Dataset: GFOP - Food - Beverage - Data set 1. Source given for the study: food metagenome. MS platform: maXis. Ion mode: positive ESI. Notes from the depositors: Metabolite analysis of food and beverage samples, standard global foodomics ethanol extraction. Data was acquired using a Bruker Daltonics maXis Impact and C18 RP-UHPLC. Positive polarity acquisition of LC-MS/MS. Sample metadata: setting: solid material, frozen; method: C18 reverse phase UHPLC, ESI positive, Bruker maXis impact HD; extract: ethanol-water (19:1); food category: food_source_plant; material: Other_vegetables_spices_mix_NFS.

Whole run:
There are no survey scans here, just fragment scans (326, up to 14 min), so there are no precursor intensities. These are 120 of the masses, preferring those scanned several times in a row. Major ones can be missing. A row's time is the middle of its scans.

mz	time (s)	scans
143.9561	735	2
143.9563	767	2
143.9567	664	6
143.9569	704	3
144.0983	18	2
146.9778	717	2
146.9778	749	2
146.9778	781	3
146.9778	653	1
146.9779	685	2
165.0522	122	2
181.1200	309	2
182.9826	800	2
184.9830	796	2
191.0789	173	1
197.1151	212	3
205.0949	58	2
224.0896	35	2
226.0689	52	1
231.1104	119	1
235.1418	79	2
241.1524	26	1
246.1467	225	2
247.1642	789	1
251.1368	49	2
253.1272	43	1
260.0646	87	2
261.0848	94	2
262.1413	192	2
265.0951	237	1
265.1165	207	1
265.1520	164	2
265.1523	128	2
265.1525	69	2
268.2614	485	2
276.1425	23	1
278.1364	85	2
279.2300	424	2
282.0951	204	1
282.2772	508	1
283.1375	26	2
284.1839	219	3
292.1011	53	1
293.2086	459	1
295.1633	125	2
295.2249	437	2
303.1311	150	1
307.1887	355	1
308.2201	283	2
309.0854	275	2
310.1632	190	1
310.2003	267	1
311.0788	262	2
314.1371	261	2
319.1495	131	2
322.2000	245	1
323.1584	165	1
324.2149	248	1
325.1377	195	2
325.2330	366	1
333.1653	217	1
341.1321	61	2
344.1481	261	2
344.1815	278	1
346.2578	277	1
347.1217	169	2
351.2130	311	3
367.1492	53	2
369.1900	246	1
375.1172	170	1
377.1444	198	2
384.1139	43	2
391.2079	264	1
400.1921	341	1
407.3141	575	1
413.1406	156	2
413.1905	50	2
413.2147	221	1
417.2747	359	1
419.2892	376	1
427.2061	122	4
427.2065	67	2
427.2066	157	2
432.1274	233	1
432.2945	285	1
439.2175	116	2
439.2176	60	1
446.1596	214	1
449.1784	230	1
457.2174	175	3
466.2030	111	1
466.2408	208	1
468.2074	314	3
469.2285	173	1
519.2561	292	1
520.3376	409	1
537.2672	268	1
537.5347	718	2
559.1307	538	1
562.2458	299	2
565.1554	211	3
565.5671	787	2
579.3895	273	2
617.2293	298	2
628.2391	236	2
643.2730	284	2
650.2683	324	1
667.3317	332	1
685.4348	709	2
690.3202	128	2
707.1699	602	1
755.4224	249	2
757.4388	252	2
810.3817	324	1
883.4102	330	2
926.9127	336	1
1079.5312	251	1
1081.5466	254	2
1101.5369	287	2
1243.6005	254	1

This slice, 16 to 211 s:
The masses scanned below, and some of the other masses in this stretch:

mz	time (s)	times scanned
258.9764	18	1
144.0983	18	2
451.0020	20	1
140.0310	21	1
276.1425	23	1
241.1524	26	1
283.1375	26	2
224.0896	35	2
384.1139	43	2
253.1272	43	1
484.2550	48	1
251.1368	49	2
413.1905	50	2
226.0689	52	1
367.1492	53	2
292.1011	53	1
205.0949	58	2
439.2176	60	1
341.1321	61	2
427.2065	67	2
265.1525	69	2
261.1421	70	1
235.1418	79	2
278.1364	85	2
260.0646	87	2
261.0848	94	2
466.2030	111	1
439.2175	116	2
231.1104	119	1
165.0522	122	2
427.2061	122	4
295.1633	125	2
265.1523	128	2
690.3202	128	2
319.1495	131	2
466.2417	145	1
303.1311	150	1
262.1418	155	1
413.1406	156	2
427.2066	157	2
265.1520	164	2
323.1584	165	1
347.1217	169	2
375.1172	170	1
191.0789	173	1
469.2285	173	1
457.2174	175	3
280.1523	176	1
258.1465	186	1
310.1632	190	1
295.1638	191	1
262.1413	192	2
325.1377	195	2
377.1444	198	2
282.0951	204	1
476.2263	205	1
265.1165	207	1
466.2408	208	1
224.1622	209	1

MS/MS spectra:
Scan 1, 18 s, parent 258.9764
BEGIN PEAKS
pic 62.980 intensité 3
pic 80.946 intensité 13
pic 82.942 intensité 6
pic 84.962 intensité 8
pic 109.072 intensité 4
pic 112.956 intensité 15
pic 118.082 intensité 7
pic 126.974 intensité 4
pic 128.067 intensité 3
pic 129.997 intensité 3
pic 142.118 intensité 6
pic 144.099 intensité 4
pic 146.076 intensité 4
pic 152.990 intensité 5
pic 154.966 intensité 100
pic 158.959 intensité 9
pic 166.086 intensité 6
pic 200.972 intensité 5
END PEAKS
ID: Likely inorganic or metal-containing ion. (p = 0.80)

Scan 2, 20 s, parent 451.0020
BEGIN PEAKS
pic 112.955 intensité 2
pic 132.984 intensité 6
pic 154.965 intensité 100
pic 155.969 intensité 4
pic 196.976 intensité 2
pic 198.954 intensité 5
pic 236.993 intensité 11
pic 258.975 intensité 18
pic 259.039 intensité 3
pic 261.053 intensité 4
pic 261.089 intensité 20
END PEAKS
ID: Likely inorganic or metal-containing ion. (p = 0.80)

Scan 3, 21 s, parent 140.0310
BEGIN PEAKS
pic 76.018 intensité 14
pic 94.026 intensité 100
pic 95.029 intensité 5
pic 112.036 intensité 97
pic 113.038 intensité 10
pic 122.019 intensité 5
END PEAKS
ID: Tentative composition C4H7NNaO3+. (p = 0.85).
Fragment ions: 122.019 C4H5NNaO2+ (H2O lost); 112.036 C3H7NNaO2+ (CO lost); 94.026 C3H5NNaO+ (CH2O2 lost)

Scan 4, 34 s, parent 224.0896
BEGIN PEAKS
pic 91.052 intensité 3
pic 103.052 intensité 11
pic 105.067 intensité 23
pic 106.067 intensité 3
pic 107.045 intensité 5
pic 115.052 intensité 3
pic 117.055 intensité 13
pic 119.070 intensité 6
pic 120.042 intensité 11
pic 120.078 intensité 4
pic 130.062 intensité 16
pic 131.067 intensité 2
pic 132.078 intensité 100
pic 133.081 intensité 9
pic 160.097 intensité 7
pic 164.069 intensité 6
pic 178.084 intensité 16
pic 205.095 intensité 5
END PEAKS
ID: [M+H]+ of C11H13NO4; best candidate, uncertain: 2-(carboxymethylamino)-3-phenylpropanoic acid, O=C(O)CNC(Cc1ccccc1)C(=O)O. (p = 0.60). Likely class: Carboxylic acids and derivatives.
Fragment ions: 178.084 C10H12NO2+ (CH2O2 lost); 164.069 C9H10NO2+ (C2H4O2 lost); 132.078 C9H10N+ (C2H4O4 lost); 120.042 C7H6NO+ (C4H8O3 lost); 119.070 C5H11O3+ (C6H3NO lost); 103.052 C8H7+ (C3H7NO4 lost)
Chance of each structure for C11H13NO4 [M+H]+: 0.60 2-(carboxymethylamino)-3-phenylpropanoic acid, O=C(O)CNC(Cc1ccccc1)C(=O)O; 0.40 something else

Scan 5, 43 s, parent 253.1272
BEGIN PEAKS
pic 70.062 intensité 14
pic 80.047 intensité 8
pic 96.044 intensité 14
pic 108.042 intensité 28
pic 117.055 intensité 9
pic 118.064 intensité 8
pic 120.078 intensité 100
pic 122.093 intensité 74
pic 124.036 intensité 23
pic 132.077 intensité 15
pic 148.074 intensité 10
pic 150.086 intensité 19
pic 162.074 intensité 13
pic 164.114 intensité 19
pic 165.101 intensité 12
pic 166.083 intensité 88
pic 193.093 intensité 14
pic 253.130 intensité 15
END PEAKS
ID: C11H17N4O3+; most likely C11H16N4O3 as [M+H]+. No structure assigned. (p = 0.82).
Fragment ions: 253.130 precursor; 165.101 C9H13N2O+ (C2H4N2O2 lost); 150.086 C4H12N3O3+ (C7H5N lost); 148.074 C9H10NO+ (C2H7N3O2 lost); 120.078 C8H10N+ (C3H7N3O3 lost); 118.064 C8H8N+ (C3H9N3O3 lost); 96.044 C5H6NO+ (C6H11N3O2 lost); 80.047 C5H6N+ (C6H11N3O3 lost)

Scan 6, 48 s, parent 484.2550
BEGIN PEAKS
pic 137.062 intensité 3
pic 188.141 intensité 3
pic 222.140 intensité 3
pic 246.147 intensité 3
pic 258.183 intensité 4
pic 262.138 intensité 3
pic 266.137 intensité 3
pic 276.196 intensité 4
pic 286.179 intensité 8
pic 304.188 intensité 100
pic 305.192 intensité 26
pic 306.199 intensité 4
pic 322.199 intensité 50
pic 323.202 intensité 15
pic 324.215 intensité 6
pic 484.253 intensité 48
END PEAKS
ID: C24H38NO9+; most likely C24H37NO9 as [M+H]+. No structure assigned. (p = 0.90).
Fragment ions: 484.253 precursor; 324.215 C18H30NO4+ (C6H8O5 lost); 322.199 C18H28NO4+ (C6H10O5 lost); 304.188 C18H26NO3+ (C6H12O6 lost); 286.179 C18H24NO2+ (C6H14O7 lost); 258.183 C17H24NO+

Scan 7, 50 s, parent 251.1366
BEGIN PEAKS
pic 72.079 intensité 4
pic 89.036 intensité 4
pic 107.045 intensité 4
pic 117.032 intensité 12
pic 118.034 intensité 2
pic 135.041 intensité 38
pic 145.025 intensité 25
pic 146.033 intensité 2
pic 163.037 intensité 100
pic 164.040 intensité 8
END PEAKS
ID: Likely Caffeoyl putrescin, NCCCCNC(=O)C=Cc1ccc(O)c(O)c1 (C13H18N2O3, [M+H]+). (p = 0.88).
Fragment ions: 163.037 C9H7O3+ caffeoyl acylium; 135.041 C8H7O2+ (piece *C=Cc1ccc(O)c(O)c1); 117.032 C8H5O+ (C5H14N2O2 lost)
Chance of each structure for C13H18N2O3 [M+H]+: 0.88 Caffeoyl putrescin, NCCCCNC(=O)C=Cc1ccc(O)c(O)c1; 0.12 something else

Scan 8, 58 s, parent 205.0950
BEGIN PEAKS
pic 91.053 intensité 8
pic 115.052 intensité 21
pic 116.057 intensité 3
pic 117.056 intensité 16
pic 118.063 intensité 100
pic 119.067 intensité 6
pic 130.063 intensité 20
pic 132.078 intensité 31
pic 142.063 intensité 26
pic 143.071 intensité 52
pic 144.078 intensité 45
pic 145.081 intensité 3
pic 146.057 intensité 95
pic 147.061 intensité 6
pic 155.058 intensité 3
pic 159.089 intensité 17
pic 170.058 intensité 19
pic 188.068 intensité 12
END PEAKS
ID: Likely Tryptophan, NC(Cc1c[nH]c2ccccc12)C(=O)O (C11H12N2O2, [M+H]+). (p = 0.72).
Fragment ions: 188.068 C11H10NO2+ (NH3 lost); 170.058 C11H8NO+ (H2O + NH3 lost); 159.089 C10H11N2+ tryptophan immonium; 146.057 C9H8NO+ (C2H5NO lost); 144.078 C10H10N+ (CH3NO2 lost); 142.063 C10H8N+ (CH5NO2 lost); 132.078 C9H10N+ (piece *Cc1c[nH]c2ccccc12); 130.063 C9H8N+ indolylmethyl (quinolinium); 118.063 C8H8N+ (piece *c1c[nH]c2ccccc12); 115.052 C9H7+ (C2H6N2O2 lost); 91.053 C7H7+ (C4H6N2O2 lost)
Chance of each structure for C11H12N2O2 [M+H]+: 0.72 Tryptophan, NC(Cc1c[nH]c2ccccc12)C(=O)O; 0.28 something else

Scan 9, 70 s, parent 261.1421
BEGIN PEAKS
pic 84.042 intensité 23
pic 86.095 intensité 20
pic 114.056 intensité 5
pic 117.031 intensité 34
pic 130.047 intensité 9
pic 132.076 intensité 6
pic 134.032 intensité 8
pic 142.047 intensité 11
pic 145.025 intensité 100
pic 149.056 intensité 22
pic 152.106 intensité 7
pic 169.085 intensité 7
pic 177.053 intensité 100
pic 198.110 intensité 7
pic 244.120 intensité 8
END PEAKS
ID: Composition C11H21N2O5+; not identified further. This scan alone may not settle the call.

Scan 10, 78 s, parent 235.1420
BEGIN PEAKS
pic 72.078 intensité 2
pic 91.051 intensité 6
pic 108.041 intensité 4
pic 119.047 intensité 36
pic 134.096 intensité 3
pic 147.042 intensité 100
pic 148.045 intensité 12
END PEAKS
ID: [M+H]+ of C13H18N2O2; best candidate, uncertain: Coumaroyl putrescin, NCCCCNC(=O)C=Cc1ccc(O)cc1. (p = 0.58).
Fragment ions: 147.042 C9H7O2+ (C4H12N2 lost); 119.047 C8H7O+ (C5H12N2O lost)
Chance of each structure for C13H18N2O2 [M+H]+: 0.58 Coumaroyl putrescin, NCCCCNC(=O)C=Cc1ccc(O)cc1; 0.42 something else

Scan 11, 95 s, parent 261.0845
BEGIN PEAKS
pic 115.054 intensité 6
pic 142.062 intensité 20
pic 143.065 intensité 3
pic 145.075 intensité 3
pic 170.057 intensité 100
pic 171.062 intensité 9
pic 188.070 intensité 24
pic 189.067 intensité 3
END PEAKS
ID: [M+H]+ of C13H12N2O4; best candidate, uncertain: O=C(O)C1Cc2c([nH]c3ccccc23)C(C(=O)O)N1. (p = 0.59).
Fragment ions: 188.070 C11H10NO2+ (C2H3NO2 lost); 170.057 C11H8NO+ (C2H5NO3 lost); 142.062 C10H8N+ (C3H5NO4 lost); 115.054 C9H7+ (C4H6N2O4 lost)
Chance of each structure for C13H12N2O4 [M+H]+: 0.59 O=C(O)C1Cc2c([nH]c3ccccc23)C(C(=O)O)N1; 0.41 something else

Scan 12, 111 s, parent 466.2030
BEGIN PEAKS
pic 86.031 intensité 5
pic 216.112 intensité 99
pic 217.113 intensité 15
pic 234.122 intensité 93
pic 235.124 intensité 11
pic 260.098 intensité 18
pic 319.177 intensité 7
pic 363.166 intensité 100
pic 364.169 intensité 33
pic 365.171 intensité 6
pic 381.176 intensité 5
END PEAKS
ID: No annotation.

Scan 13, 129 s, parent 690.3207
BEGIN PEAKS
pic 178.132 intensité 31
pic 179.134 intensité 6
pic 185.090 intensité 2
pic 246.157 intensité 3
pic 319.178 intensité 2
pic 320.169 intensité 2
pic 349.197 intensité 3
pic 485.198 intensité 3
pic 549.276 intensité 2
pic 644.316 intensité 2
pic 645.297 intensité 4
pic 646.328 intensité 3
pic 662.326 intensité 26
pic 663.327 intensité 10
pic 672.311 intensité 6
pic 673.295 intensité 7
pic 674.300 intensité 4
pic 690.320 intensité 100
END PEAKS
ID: Precursor loses NH3 to 673.295, H2O to 672.311, CO to 662.326, CH3NO to 645.297.

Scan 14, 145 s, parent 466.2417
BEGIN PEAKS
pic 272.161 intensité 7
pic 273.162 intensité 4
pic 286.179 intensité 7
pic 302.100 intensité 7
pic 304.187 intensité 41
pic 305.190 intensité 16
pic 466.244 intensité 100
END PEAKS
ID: Tentative composition C24H36NO8+. (p = 0.68).
Fragment ions: 466.244 precursor; 304.187 C18H26NO3+ (C6H10O5 lost); 286.179 C18H24NO2+ (C6H12O6 lost); 273.162 C21H21+; 272.161 C17H22NO2+ (C7H14O6 lost)

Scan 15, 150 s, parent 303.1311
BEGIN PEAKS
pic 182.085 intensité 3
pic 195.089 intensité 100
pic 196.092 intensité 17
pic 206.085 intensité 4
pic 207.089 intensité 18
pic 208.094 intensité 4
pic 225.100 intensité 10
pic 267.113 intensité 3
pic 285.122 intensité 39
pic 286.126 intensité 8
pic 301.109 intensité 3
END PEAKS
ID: [M+H]+ of C16H18N2O4; best candidate, uncertain: Aspergillspin B, OCC(O)C(O)CC(O)c1nccc2c1[nH]c1ccccc12. (p = 0.63).
Fragment ions: 285.122 C16H17N2O3+ (H2O lost); 225.100 C14H13N2O+ (C2H6O3 lost); 207.089 C14H11N2+; 195.089 C13H11N2+ (C3H8O4 lost)
Chance of each structure for C16H18N2O4 [M+H]+: 0.63 Aspergillspin B, OCC(O)C(O)CC(O)c1nccc2c1[nH]c1ccccc12; 0.37 something else

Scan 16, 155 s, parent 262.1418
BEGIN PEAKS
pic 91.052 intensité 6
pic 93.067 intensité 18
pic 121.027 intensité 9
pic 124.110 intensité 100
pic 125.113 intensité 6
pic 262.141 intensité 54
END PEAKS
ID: Tentatively Cochlearine, CN1C2CCC1CC(OC(=O)c1cccc(O)c1)C2 or a related isomer (C15H19NO3, [M+H]+). (p = 0.54).
Fragment ions: 262.141 precursor; 124.110 C8H14N+ (C7H6O3 lost); 121.027 C7H5O2+ (C8H15NO lost); 91.052 C7H7+ (C8H13NO3 lost)
Chance of each structure for C15H19NO3 [M+H]+: 0.39 Cochlearine, CN1C2CCC1CC(OC(=O)c1cccc(O)c1)C2; 0.30 O-(4-Hydroxybenzoyl)tropine, CN1C2CCC1CC(OC(=O)c1ccc(O)cc1)C2; 0.31 something else

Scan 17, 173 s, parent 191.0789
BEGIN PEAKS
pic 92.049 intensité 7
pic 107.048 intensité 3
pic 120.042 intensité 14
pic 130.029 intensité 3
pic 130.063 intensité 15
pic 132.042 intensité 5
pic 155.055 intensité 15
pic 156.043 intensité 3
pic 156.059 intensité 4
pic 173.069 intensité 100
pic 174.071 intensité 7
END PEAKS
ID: Likely 2-[(1S)-1-hydroxyethyl]-1H-quinazolin-4-one, CC(O)c1nc(O)c2ccccc2n1 (C10H10N2O2, [M+H]+). (p = 0.81).
Fragment ions: 173.069 C10H9N2O+ (H2O lost); 132.042 C8H6NO+ (C2H5NO lost); 130.063 C9H8N+ (CH3NO2 lost); 120.042 C7H6NO+ (C3H5NO lost); 92.049 C6H6N+ (C4H5NO2 lost)
Chance of each structure for C10H10N2O2 [M+H]+: 0.81 2-[(1S)-1-hydroxyethyl]-1H-quinazolin-4-one, CC(O)c1nc(O)c2ccccc2n1; 0.04 4-(2-hydroxyethyl)-3H-quinazolin-2-one, O=c1nc2ccccc2c(CCO)[nH]1; 0.15 something else

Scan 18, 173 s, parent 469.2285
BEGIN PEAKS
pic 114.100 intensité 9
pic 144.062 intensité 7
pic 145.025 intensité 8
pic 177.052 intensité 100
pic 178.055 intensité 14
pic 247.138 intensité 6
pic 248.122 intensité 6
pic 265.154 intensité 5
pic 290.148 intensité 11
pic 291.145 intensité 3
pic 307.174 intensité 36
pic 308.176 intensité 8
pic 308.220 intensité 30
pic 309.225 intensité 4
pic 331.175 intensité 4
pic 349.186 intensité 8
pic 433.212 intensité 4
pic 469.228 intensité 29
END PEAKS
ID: C21H33N4O8+; most likely C21H32N4O8 as [M+H]+. No structure assigned. (p = 0.76).
Fragment ions: 469.228 precursor; 349.186 C17H25N4O4+ (C4H8O4 lost); 331.175 C17H23N4O3+ (C4H10O5 lost); 308.220 C18H30NO3+ (C3H3N3O5 lost); 307.174 C15H23N4O3+ (C6H10O5 lost); 248.122 C9H18N3O5+; 247.138 C9H19N4O4+; 114.100 C5H12N3+

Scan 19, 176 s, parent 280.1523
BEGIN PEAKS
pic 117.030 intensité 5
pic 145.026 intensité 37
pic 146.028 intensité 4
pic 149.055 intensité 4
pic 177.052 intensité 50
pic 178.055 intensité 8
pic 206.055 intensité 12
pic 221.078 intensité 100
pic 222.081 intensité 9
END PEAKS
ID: Likely Feruloylcholine, COc1cc(C=CC(=O)OCC[N+](C)(C)C)ccc1O (C15H22NO4, [M]+). (p = 0.77).
Fragment ions: 221.078 C12H13O4+ (piece *CCOC(=O)C=Cc1ccc(O)c(OC)c1); 177.052 C10H9O3+ feruloyl acylium; 145.026 C9H5O2+
Chance of each structure for C15H22NO4 [M]+: 0.77 Feruloylcholine, COc1cc(C=CC(=O)OCC[N+](C)(C)C)ccc1O; 0.05 COc1ccc(C=CC(=O)OCC[N+](C)(C)C)cc1O; 0.18 something else

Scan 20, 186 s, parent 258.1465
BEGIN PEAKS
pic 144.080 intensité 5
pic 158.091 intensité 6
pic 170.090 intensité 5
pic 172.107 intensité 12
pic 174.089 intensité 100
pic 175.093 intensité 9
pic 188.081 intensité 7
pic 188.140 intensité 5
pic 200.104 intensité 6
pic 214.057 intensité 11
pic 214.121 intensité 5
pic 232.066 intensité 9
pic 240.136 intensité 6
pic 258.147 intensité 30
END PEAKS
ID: Candidate ion formulas, none certain: C16H20NO2+, score 0.89. Top candidate: [M+H]+ of C16H19NO2. Under C16H20NO2+: assigned product ions: 240.136 C16H18NO+, 214.121 C14H16NO+, 200.104 C13H14NO+, 174.089 C11H12NO+, 144.080 C10H10N+.

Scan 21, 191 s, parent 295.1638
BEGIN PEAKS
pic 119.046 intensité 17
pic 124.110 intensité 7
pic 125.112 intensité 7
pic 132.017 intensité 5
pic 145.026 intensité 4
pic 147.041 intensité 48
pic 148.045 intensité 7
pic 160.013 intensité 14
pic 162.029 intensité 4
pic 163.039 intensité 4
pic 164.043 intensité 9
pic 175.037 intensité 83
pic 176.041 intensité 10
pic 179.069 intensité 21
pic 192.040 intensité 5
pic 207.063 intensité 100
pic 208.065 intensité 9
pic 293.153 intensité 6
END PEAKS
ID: Likely Sinapoylputrescine, COc1cc(C=CC(=O)NCCCCN)cc(OC)c1O (C15H22N2O4, [M+H]+). (p = 0.75).
Fragment ions: 207.063 C11H11O4+ (piece *C(=O)C=Cc1cc(OC)c(O)c(OC)c1); 179.069 C10H11O3+ (piece *C=Cc1cc(OC)c(O)c(OC)c1); 147.041 C9H7O2+ coumaroyl acylium; 124.110 C8H14N+ (C7H9NO4 lost)
Chance of each structure for C15H22N2O4 [M+H]+: 0.75 Sinapoylputrescine, COc1cc(C=CC(=O)NCCCCN)cc(OC)c1O; 0.25 something else

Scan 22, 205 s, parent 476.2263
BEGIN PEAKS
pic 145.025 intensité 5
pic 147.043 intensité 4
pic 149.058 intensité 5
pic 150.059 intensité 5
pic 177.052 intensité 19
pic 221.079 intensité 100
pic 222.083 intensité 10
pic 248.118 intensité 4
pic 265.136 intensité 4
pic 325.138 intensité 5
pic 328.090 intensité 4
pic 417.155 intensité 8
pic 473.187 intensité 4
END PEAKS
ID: Tentative composition C25H34NO8+. (p = 0.62).
Fragment ions: 325.138 C20H21O4+ (C5H13NO4 lost); 221.079 C12H13O4+; 177.052 C10H9O3+; 149.058 C9H9O2+; 147.043 C9H7O2+

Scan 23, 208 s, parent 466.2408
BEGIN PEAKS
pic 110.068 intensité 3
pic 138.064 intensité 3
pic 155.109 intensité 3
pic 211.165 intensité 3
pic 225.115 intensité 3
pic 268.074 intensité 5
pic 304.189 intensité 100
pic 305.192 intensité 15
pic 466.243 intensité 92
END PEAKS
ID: C24H36NO8+; most likely C12H16O4 as [2M+NH4]+. No structure assigned. This ion alone may not settle the call. (p = 0.74).
Fragment ions: 466.243 precursor; 304.189 C18H26NO3+ (C6H10O5 lost)

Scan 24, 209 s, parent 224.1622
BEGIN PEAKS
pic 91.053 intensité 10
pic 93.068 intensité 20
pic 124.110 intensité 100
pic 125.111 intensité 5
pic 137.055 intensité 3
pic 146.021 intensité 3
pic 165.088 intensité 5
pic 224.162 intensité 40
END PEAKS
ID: [M+H]+ of C13H21NO2; best candidate, uncertain: Tropigline, CC=C(C)C(=O)OC1CC2CCC(C1)N2C. (p = 0.58).
Fragment ions: 224.162 precursor; 165.088 C10H13O2+ (C3H9N lost); 124.110 C8H14N+ (C5H8O2 lost); 93.068 C7H9+ (C6H13NO2 lost); 91.053 C7H7+ (C6H15NO2 lost)
Chance of each structure for C13H21NO2 [M+H]+: 0.58 Tropigline, CC=C(C)C(=O)OC1CC2CCC(C1)N2C; 0.05 CC=C(C)C(=O)OC12CCCC(CC1)N2C; 0.37 something else

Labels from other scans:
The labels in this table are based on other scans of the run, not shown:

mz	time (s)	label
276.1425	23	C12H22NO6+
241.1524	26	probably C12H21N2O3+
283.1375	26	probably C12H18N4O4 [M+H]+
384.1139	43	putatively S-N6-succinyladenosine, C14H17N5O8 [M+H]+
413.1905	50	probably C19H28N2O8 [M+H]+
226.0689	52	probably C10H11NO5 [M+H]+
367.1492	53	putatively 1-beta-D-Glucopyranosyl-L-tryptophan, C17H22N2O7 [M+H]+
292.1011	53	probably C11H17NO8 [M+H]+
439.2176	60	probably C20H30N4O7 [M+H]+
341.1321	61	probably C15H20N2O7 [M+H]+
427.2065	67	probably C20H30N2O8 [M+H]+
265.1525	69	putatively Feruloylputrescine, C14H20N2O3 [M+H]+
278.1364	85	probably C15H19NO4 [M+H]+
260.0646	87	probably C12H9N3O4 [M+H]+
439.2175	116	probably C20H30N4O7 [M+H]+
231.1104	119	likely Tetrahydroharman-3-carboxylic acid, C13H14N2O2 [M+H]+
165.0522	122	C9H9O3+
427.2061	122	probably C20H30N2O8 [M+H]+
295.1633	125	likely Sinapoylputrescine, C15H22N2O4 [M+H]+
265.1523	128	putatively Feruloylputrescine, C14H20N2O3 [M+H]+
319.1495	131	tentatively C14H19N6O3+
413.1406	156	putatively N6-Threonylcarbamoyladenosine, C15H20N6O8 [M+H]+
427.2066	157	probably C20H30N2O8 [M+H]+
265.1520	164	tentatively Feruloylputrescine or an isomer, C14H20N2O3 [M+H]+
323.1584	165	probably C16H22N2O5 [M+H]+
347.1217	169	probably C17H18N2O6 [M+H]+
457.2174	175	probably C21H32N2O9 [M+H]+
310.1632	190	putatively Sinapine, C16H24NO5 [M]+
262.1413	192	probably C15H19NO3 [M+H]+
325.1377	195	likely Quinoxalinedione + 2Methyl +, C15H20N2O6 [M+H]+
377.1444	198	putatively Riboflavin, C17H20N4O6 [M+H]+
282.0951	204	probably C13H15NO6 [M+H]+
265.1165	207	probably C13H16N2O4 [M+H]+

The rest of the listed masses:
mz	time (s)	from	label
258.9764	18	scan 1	probably an inorganic or metal-containing ion
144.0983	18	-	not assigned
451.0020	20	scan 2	probably an inorganic or metal-containing ion
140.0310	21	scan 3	tentatively C4H7NNaO3+
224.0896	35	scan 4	tentatively 2-(carboxymethylamino)-3-phenylpropanoic acid, C11H13NO4 [M+H]+
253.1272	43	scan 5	probably C11H16N4O3 [M+H]+
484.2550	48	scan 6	probably C24H37NO9 [M+H]+
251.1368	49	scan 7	likely Caffeoyl putrescin, C13H18N2O3 [M+H]+
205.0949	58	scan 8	likely Tryptophan, C11H12N2O2 [M+H]+
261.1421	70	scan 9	probably C11H21N2O5+
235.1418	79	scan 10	tentatively Coumaroyl putrescin, C13H18N2O2 [M+H]+
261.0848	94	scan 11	tentatively O=C(O)C1Cc2c([nH]c3ccccc23)C(C(=O)O)N1, C13H12N2O4 [M+H]+
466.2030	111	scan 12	not assigned
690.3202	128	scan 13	not assigned
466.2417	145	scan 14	tentatively C24H36NO8+
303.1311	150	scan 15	tentatively Aspergillspin B, C16H18N2O4 [M+H]+
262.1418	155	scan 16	tentatively Cochlearine or an isomer, C15H19NO3 [M+H]+
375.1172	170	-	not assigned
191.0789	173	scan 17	likely 2-[(1S)-1-hydroxyethyl]-1H-quinazolin-4-one, C10H10N2O2 [M+H]+
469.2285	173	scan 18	probably C21H32N4O8 [M+H]+
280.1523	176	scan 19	likely Feruloylcholine, C15H22NO4 [M]+
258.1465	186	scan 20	not assigned
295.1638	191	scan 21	likely Sinapoylputrescine, C15H22N2O4 [M+H]+
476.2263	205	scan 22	tentatively C25H34NO8+
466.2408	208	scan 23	probably C12H16O4 [2M+NH4]+
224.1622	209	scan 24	tentatively Tropigline, C13H21NO2 [M+H]+